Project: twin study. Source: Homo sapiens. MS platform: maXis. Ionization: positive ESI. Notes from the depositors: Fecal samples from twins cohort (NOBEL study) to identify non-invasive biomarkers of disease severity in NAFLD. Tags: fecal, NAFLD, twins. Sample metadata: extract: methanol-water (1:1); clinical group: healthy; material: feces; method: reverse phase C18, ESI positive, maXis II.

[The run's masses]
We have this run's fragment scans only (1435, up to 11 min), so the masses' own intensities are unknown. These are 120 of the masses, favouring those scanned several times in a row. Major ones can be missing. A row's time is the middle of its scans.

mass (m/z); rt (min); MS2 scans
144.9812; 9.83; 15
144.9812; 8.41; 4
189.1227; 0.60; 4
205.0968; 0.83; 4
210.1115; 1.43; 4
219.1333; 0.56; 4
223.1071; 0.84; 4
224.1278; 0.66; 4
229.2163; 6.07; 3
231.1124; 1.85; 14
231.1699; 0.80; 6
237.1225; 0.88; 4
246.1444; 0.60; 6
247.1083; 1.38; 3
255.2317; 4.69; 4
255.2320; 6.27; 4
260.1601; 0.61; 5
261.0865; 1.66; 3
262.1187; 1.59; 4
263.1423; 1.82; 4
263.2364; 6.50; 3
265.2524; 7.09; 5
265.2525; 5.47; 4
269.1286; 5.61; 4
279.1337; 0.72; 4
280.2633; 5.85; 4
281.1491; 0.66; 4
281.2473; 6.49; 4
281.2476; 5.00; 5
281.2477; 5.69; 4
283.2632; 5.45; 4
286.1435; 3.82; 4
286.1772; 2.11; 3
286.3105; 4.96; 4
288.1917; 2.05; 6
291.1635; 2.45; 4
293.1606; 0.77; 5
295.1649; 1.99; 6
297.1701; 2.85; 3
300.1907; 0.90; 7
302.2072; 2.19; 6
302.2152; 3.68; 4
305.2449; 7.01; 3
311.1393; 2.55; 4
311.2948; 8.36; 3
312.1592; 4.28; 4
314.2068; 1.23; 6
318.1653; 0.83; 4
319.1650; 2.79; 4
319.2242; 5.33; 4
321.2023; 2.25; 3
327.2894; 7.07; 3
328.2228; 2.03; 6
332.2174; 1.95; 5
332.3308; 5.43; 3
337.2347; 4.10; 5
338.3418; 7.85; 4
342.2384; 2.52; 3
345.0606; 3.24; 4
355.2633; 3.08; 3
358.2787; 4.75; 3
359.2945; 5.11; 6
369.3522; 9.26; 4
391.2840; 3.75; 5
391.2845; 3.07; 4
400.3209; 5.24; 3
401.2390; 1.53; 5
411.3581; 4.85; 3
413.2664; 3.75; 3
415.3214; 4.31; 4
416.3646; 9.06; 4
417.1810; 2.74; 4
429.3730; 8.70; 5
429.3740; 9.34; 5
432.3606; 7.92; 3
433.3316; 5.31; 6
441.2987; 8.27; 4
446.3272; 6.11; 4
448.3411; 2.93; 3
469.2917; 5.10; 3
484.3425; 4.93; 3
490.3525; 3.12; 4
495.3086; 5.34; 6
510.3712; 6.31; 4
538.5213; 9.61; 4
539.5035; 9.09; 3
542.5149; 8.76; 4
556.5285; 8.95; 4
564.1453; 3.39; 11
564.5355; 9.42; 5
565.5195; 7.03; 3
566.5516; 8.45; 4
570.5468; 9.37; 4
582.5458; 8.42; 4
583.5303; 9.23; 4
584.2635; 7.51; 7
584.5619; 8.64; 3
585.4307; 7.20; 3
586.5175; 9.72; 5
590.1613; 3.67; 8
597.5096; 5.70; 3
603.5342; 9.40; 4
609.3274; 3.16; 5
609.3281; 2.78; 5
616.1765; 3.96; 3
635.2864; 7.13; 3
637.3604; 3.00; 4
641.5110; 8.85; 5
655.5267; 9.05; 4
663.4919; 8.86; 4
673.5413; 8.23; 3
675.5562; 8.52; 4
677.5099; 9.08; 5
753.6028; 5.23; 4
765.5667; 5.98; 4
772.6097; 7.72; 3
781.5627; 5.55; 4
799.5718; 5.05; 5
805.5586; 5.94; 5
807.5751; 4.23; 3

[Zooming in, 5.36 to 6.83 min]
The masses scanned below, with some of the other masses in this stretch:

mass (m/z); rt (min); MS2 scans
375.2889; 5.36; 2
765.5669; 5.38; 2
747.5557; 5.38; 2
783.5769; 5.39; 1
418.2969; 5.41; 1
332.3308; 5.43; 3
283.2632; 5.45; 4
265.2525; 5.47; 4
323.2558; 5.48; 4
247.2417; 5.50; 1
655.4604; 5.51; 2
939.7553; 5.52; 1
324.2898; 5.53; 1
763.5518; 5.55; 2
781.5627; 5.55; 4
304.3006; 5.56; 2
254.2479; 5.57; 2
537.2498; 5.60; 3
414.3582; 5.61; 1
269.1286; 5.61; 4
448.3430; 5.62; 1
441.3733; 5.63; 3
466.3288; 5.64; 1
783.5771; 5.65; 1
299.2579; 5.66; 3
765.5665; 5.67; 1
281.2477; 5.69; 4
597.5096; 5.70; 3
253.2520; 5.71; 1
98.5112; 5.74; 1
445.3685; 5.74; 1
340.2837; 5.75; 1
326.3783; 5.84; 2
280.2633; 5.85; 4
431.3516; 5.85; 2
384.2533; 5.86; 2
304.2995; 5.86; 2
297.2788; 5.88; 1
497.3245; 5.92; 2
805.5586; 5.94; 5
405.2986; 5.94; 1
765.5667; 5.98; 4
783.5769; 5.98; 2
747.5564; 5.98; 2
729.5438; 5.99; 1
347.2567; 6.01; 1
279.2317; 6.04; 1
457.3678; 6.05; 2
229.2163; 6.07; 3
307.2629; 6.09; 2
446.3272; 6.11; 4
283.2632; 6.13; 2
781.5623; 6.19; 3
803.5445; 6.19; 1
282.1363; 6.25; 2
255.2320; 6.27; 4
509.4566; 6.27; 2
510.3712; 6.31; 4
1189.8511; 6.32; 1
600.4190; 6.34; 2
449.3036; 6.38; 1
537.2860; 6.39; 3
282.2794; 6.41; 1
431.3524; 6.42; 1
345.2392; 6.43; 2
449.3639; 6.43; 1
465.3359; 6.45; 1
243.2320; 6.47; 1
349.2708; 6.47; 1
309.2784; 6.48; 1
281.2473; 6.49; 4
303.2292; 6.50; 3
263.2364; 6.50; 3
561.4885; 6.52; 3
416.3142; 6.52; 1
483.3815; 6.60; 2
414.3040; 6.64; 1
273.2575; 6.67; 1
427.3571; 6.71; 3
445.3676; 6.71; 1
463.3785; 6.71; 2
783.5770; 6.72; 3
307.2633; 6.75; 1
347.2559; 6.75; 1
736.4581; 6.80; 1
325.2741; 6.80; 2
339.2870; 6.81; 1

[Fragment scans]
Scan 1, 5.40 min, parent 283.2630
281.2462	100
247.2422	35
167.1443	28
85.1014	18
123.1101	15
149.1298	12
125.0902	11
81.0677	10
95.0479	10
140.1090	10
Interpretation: Composition C18H35O2+; not identified further.

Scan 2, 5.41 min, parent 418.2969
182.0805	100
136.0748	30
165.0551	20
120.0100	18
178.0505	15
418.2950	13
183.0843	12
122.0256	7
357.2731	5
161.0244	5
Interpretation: No annotation.

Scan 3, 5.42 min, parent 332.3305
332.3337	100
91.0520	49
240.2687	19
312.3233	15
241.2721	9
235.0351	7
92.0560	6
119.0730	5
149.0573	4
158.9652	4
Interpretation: Precursor loses HF to 312.3233.

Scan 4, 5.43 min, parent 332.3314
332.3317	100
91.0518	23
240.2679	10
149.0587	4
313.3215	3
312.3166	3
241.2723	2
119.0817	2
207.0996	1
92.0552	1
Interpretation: Composition C23H42N+; not identified further. A better scan would help confirm this.

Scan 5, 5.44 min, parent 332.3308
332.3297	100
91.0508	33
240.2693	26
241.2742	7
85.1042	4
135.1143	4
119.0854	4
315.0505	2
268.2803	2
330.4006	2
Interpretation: Composition C23H42N+; not identified further. A better scan would help confirm this.

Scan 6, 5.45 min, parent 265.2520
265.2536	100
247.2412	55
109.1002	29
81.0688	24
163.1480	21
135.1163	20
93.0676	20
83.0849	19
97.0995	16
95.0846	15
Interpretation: Precursor loses H2O to 247.2412. By mass alone: 163.1480 C12H19+, 135.1163 C10H15+, 109.1002 C8H13+, 95.0846 C7H11+, 83.0849 C6H11+.

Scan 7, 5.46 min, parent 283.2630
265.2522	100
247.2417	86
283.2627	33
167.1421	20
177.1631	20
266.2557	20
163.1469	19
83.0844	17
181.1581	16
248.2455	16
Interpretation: Composition C18H35O2+; not identified further.
Annotated peaks:
83.0844 C6H11+
167.1421 C11H19O+
181.1581 C12H21O+
247.2417 C18H31+ (2 H2O lost)
265.2522 C18H33O+ (H2O lost)
283.2627 C18H35O2+ precursor

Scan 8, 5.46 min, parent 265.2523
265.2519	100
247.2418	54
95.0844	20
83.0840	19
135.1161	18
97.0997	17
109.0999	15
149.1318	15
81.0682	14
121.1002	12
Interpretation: Composition C18H33O+; not identified further.
Annotated peaks:
95.0844 C7H11+
109.0999 C8H13+
121.1002 C9H13+
135.1161 C10H15+
149.1318 C11H17+
247.2418 C18H31+ (H2O lost)
265.2519 C18H33O+ precursor

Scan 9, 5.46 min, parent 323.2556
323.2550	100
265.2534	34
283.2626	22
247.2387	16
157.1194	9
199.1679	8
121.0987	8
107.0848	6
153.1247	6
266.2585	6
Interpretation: Tentative composition C18H36NaO3+.
Annotated peaks:
107.0848 C8H11+
153.1247 C8H18NaO+
199.1679 C12H23O2+
283.2626 C18H35O2+ (HNaO lost)
323.2550 C18H36NaO3+ precursor

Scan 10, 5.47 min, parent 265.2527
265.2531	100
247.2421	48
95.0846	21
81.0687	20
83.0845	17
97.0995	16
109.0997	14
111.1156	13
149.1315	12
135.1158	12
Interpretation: Composition C18H33O+; not identified further. A better scan would help confirm this.
Annotated peaks:
81.0687 C6H9+
83.0845 C6H11+
95.0846 C7H11+
111.1156 C8H15+
135.1158 C10H15+
149.1315 C11H17+
247.2421 C18H31+ (H2O lost)
265.2531 C18H33O+ precursor

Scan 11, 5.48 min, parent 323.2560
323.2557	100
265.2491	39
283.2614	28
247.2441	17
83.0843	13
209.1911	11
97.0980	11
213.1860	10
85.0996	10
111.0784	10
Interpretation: Tentative composition C20H35O3+. A better scan would help confirm this.

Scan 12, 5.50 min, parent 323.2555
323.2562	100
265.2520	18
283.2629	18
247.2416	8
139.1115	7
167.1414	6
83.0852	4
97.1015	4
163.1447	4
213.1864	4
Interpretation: Tentative composition C18H36NaO3+.
Annotated peaks:
83.0852 C6H11+
97.1015 C7H13+
139.1115 C9H15O+
247.2416 C18H31+
265.2520 C18H33O+
283.2629 C18H35O2+ (HNaO lost)
323.2562 C18H36NaO3+ precursor

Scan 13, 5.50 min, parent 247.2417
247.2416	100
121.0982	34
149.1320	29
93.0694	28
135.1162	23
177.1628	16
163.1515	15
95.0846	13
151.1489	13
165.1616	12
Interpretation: Composition C18H31+; not identified further. A better scan would help confirm this.

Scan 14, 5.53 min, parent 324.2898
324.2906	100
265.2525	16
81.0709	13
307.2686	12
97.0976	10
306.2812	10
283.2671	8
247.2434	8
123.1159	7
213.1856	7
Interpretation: By mass alone: 123.1159 C9H15+.

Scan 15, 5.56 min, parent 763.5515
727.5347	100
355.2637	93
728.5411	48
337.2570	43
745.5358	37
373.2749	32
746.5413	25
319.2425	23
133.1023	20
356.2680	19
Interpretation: Tentative composition C48H75O7+.

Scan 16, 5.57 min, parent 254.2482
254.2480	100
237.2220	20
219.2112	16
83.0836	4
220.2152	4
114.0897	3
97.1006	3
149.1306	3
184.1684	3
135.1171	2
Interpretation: Tentative composition C16H32NO+. May be an in-source fragment.

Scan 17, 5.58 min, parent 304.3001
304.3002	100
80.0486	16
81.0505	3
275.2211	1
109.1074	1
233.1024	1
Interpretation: [M]+ of C21H38N; a weak lead is Cetylpyridinium, CCCCCCCCCCCCCCCC[n+]1ccccc1 or something close to it. Likely class: Pyridines and derivatives.
Annotated peaks:
80.0486 C5H6N+
304.3002 C21H38N+ precursor

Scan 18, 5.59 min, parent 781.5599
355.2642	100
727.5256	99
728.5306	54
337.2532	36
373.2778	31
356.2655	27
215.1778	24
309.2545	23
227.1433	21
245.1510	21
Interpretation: Composition C48H77O8+; not identified further. A better scan would help confirm this.

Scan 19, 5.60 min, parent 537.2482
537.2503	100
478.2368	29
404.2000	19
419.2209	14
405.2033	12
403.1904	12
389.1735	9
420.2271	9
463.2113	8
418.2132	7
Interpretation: Likely formula C32H32N4O4 ([M+H]+, ion C32H33N4O4+).
Structure candidates for C32H32N4O4 [M+H]+, most likely first:
CCC1=C(C)C2=CC3=NC(=CC4=NC(=CC5=NC(=CC1=N2)C(C)=C5)C(C)=C4CCC(=O)O)C(CCC(=O)O)=C3C, p=18%
CCC1=C(C)C2=CC3=NC(=CC4=NC(=CC5=NC(=CC1=N2)C(C)=C5CC)C(C)=C4C(=O)O)C(CCC(=O)O)=C3C, p=5%
CCC1=C(C)C2=CC3=NC(=CC4=NC(=CC5=NC(=CC1=N2)C(C)=C5C(=O)O)C(C)=C4CC)C(CCC(=O)O)=C3C, p=4%
something else, p=73%
Annotated peaks:
404.2000 C29H26NO+
463.2113 C29H27N4O2+ (C3H6O2 lost)
537.2503 C32H33N4O4+ precursor

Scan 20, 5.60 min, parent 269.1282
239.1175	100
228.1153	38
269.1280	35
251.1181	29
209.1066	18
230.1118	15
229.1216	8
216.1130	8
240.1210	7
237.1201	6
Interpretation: Likely formula C16H16N2O2 ([M+H]+, ion C16H17N2O2+). A better scan would help confirm this.
Annotated peaks:
209.1066 C14H13N2+ (C2H4O2 lost)
239.1175 C15H15N2O+ (CH2O lost)
251.1181 C16H15N2O+ (H2O lost)
269.1280 C16H17N2O2+ precursor

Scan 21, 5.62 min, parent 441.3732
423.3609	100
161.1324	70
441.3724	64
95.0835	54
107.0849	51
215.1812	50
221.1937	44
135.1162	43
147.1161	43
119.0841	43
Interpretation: Composition C30H49O2+; not identified further.

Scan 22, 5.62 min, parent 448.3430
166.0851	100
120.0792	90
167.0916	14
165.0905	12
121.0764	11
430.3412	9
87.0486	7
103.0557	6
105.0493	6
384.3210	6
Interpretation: Composition C27H46NO4+; not identified further.

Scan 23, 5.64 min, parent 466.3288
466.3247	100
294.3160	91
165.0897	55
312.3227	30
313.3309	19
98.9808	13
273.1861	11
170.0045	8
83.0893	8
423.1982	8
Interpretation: Composition C23H49NO6P+; not identified further.

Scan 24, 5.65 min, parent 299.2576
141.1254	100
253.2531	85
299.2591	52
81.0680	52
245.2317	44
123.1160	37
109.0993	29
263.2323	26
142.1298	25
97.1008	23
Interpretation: By mass alone: 123.1160 C9H15+, 97.1008 C7H13+.

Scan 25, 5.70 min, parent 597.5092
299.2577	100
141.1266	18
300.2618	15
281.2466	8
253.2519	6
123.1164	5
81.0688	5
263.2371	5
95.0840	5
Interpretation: Composition C36H69O6+; not identified further.
Annotated peaks:
81.0688 C6H9+
123.1164 C9H15+
141.1266 C9H17O+
253.2519 C17H33O+
263.2371 C18H31O+
281.2466 C18H33O2+
299.2577 C18H35O3+

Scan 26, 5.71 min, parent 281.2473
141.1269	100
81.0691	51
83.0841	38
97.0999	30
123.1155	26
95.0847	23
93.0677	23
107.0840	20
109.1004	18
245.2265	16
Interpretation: Composition C18H33O2+; not identified further.
Annotated peaks:
81.0691 C6H9+
95.0847 C7H11+
97.0999 C7H13+
109.1004 C8H13+
123.1155 C9H15+
141.1269 C9H17O+
245.2265 C18H29+ (2 H2O lost)

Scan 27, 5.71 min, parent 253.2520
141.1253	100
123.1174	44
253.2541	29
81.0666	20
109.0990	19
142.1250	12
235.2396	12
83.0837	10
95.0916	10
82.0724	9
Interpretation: Tentative composition C17H33O+. Some main peaks are unassigned, so the spectrum may be mixed.

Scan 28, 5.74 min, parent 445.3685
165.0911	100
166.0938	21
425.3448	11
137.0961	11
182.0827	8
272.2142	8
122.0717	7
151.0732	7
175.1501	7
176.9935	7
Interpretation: Likely formula C29H48O3 ([M+H]+, ion C29H49O3+). A better scan would help confirm this.
Structure candidates for C29H48O3 [M+H]+, most likely first:
Cc1c(C)c2c(c(C)c1O)CCC(C)(CCCC(C)CCCC(C)CCCC(C)C=O)O2 (in silico), p=8%
Cc1c(C)c2c(c(C)c1O)CCC(C)(CCCC(C)CCCC(C)CCCC1(C)CO1)O2 (in silico), p=4%
Cc1c(C)c2c(c(C)c1O)CC(=O)C(C)(CCCC(C)CCCC(C)CCCC(C)C)O2, p=3%
something else, p=85%
Annotated peaks:
137.0961 C9H13O+
165.0911 C10H13O2+

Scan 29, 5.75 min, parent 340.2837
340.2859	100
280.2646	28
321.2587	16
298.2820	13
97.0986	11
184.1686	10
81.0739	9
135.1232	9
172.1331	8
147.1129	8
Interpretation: By mass alone: 172.1331 C9H18NO2+.

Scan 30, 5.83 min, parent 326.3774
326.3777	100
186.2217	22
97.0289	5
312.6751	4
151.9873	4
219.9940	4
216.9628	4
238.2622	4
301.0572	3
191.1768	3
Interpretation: [M]+ of C22H48N; a weak lead is Didecyl-dimethylammonium, CCCCCCCCCC[N+](C)(C)CCCCCCCCCC or something close to it.

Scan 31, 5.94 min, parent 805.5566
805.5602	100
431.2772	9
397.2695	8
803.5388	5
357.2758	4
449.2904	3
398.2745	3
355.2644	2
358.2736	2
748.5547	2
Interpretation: Likely formula C48H78O8 ([M+Na]+, ion C48H78NaO8+). This ion alone may not settle the call.
Annotated peaks:
397.2695 C24H38NaO3+
805.5602 C48H78NaO8+ precursor

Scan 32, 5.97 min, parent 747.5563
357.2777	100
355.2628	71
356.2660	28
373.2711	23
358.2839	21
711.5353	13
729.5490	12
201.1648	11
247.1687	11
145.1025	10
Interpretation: [M+H-2H2O]+ of C48H78O8; a weak lead is CC(CCC(=O)O)C1CCC2C3C(O)CC4CC(OC(=O)CCC(C)C5CCC6C7C(O)CC8CC(O)CCC8(C)C7CC(O)C56C)CCC4(C)C3CCC12C or something close to it. Likely class: Steroids and steroid derivatives.
Annotated peaks:
247.1687 C16H23O2+
355.2628 C24H35O2+
357.2777 C24H37O2+
373.2711 C24H37O3+
711.5353 C48H71O4+ (2 H2O lost)

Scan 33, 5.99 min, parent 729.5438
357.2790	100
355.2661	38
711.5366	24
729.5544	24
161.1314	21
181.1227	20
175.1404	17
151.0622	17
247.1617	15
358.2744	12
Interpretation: By mass alone: 161.1314 C12H17+.

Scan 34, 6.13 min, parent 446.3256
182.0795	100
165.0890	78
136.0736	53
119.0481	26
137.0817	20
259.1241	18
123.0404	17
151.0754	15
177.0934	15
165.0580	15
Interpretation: Composition C27H44NO4+; not identified further.

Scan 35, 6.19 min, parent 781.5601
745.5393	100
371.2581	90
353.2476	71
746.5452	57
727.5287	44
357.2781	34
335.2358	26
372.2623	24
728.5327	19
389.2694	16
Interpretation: Likely formula C48H76O8 ([M+H]+, ion C48H77O8+).
Structure candidates for C48H76O8 [M+H]+, most likely first:
CC(CCC(=O)O)C1CCC2C3C(O)CC4CC(OC(=O)CCC(C)C5CCC6C7C(=O)CC8CC(O)CCC8(C)C7CC(O)C56C)CCC4(C)C3CCC12C (in silico), p=14%
something else, p=86%
Annotated peaks:
335.2358 C24H31O+
353.2476 C24H33O2+
357.2781 C24H37O2+
371.2581 C24H35O3+
727.5287 C48H71O5+ (3 H2O lost)
745.5393 C48H73O6+ (2 H2O lost)
746.5452 C48H74O6+•

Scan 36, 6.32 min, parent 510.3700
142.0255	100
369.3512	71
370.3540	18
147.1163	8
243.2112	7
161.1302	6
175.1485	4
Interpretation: [M+H]+ of C29H52NO4P; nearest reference CC(C)CCCC(C)C1CCC2C3CC=C4CC(OP(=O)(O)OCCN)CCC4(C)C3CCC12C, or a close isomer.
Annotated peaks:
142.0255 C2H9NO4P+
147.1163 C11H15+
175.1485 C13H19+
369.3512 C27H45+

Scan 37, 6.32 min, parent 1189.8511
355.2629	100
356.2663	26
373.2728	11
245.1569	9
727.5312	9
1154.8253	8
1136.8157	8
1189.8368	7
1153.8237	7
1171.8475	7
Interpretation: Tentative composition C72H117O13+.
Structure candidates for C72H116O13 [M+H]+, most likely first:
CC(CCC(=O)OC1CCC2(C)C(C1)CC(OC(=O)CCC(C)C1CCC3C4C(O)CC5CC(O)CCC5(C)C4CC(O)C13C)C1C2CC(O)C2(C)C(C(C)CCC(=O)O)CCC12)C1CCC2C3C(O)CC4CC(O)CCC4(C)C3CC(O)C12C, p=36%
something else, p=64%
Annotated peaks:
355.2629 C24H35O2+
373.2728 C24H37O3+
727.5312 C41H75O10+
1153.8237 C72H113O11+ (2 H2O lost)
1189.8368 C72H117O13+ precursor

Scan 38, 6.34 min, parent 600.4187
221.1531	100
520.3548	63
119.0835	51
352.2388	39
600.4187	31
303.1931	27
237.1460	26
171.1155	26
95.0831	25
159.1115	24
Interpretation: By mass alone: 171.1155 C13H15+.

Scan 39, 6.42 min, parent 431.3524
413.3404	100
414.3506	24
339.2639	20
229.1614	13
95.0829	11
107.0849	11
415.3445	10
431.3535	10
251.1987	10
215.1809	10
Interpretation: Composition C28H47O3+; not identified further.
Annotated peaks:
107.0849 C8H11+
251.1987 C16H27O2+
413.3404 C28H45O2+ (H2O lost)
431.3535 C28H47O3+ precursor

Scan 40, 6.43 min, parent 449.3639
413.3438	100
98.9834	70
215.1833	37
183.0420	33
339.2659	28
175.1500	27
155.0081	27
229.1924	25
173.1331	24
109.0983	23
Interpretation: No annotation.

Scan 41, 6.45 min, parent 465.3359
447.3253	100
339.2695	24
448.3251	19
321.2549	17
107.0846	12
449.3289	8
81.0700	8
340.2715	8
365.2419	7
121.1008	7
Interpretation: Likely formula C31H44O3 ([M+H]+, ion C31H45O3+).
Annotated peaks:
81.0700 C6H9+
107.0846 C8H11+
121.1008 C9H13+
447.3253 C31H43O2+ (H2O lost)

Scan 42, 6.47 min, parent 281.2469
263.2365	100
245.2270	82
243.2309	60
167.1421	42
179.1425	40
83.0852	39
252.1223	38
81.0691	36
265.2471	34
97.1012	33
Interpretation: Composition C18H33O2+; not identified further.
Annotated peaks:
81.0691 C6H9+
83.0852 C6H11+
97.1012 C7H13+
167.1421 C11H19O+
179.1425 C12H19O+
243.2309 C15H31O2+ (C3H2 lost)
263.2365 C18H31O+ (H2O lost)

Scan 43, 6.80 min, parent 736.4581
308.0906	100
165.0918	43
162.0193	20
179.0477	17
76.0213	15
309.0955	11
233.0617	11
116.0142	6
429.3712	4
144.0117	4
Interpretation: Likely formula C39H65N3O8S ([M+H]+, ion C39H66N3O8S+).
Annotated peaks:
76.0213 C2H6NS+
144.0117 C5H6NO2S+
233.0617 C13H13O2S+
429.3712 C29H49O2+

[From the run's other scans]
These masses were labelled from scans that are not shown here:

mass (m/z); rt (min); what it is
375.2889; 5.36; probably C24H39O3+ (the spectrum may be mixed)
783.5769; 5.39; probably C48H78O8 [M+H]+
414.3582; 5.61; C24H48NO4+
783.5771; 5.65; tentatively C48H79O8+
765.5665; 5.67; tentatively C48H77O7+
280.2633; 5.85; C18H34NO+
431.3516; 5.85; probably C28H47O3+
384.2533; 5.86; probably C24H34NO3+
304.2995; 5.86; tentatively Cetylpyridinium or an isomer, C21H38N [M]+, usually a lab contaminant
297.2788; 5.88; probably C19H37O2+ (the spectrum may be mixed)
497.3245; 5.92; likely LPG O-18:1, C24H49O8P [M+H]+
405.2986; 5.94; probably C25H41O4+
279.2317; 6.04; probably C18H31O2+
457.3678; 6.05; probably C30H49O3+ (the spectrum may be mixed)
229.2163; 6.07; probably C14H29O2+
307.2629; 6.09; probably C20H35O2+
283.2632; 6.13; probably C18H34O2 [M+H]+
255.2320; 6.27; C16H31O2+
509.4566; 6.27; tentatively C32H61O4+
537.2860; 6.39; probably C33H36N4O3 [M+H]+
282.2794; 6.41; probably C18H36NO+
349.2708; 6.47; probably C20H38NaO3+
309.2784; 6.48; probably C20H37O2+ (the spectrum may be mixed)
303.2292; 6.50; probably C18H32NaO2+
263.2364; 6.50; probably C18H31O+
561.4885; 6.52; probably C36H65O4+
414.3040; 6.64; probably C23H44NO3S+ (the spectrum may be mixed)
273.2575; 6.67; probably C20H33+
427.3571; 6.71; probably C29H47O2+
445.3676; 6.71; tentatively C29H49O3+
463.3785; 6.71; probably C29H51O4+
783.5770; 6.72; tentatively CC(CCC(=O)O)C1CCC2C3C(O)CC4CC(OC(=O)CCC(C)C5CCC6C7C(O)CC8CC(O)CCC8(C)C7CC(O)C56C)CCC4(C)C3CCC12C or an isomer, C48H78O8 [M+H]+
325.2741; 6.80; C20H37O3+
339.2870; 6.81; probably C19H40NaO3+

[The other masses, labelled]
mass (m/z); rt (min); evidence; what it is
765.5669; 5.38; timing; probably [M+H-H2O]+ of the molecule that gives 783.5769 (C48H78O8)
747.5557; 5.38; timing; probably [M+H-2H2O]+ of the molecule that gives 783.5769 (C48H78O8)
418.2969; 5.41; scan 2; no label
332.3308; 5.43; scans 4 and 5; probably C23H42N+
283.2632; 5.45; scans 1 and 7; probably C18H35O2+
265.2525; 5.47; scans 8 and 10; C18H33O+
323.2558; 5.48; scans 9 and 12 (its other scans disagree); tentatively C18H36NaO3+
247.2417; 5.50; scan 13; probably C18H31+
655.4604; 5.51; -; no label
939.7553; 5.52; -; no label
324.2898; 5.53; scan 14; no label
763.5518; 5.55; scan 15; tentatively C48H75O7+
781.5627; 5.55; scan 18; probably C48H77O8+
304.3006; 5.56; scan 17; tentatively Cetylpyridinium or an isomer, C21H38N [M]+, usually a lab contaminant
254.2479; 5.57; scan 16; tentatively C16H32NO+
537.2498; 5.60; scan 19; probably C32H32N4O4 [M+H]+
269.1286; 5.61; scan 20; probably C16H16N2O2 [M+H]+
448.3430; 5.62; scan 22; probably C27H46NO4+
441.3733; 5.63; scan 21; probably C30H49O2+
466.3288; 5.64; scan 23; probably C23H49NO6P+
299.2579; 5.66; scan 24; no label
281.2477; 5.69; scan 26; C18H33O2+
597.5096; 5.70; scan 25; C36H69O6+
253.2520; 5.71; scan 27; tentatively C17H33O+ (the spectrum may be mixed)
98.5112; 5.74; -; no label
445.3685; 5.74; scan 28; probably C29H48O3 [M+H]+
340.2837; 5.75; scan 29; no label
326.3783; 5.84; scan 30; tentatively Didecyl-dimethylammonium or an isomer, C22H48N [M]+, usually a lab contaminant
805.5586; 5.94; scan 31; probably C48H78O8 [M+Na]+
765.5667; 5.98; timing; probably [M+H-H2O]+ of the molecule that gives 747.5564 (C48H78O8)
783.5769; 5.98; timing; probably [M+H]+ of the molecule that gives 747.5564 (C48H78O8)
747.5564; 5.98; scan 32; tentatively CC(CCC(=O)O)C1CCC2C3C(O)CC4CC(OC(=O)CCC(C)C5CCC6C7C(O)CC8CC(O)CCC8(C)C7CC(O)C56C)CCC4(C)C3CCC12C or an isomer, C48H78O8 [M+H-2H2O]+
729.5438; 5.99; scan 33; no label
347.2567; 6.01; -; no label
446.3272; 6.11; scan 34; probably C27H44NO4+
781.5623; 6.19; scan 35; probably C48H76O8 [M+H]+
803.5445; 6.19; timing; probably [M+Na]+ of the molecule that gives 781.5623 (C48H76O8)
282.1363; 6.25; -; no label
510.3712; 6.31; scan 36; tentatively CC(C)CCCC(C)C1CCC2C3CC=C4CC(OP(=O)(O)OCCN)CCC4(C)C3CCC12C or an isomer, C29H52NO4P [M+H]+
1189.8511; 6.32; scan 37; tentatively C72H117O13+
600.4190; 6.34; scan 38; no label
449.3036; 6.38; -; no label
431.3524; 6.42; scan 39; C28H47O3+
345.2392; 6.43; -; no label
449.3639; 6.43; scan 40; no label
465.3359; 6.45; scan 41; probably C31H44O3 [M+H]+
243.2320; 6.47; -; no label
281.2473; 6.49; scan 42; C18H33O2+
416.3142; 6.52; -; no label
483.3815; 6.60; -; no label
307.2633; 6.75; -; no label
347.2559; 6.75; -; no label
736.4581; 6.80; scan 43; probably C39H65N3O8S [M+H]+

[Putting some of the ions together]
- At 5.39 min, 3 masses probably come from one molecule, C48H78O8: 783.5769 [M+H]+, 765.5669 [M+H-H2O]+ and 747.5557 [M+H-2H2O]+.
- At 5.98 min, 3 masses probably come from one molecule, tentatively CC(CCC(=O)O)C1CCC2C3C(O)CC4CC(OC(=O)CCC(C)C5CCC6C7C(O)CC8CC(O)CCC8(C)C7CC(O)C56C)CCC4(C)C3CCC12C or an isomer (C48H78O8): 747.5564 [M+H-2H2O]+, 783.5769 [M+H]+ and 765.5667 [M+H-H2O]+.
- At 6.19 min, 2 masses probably come from one molecule, C48H76O8: 781.5623 [M+H]+ and 803.5445 [M+Na]+.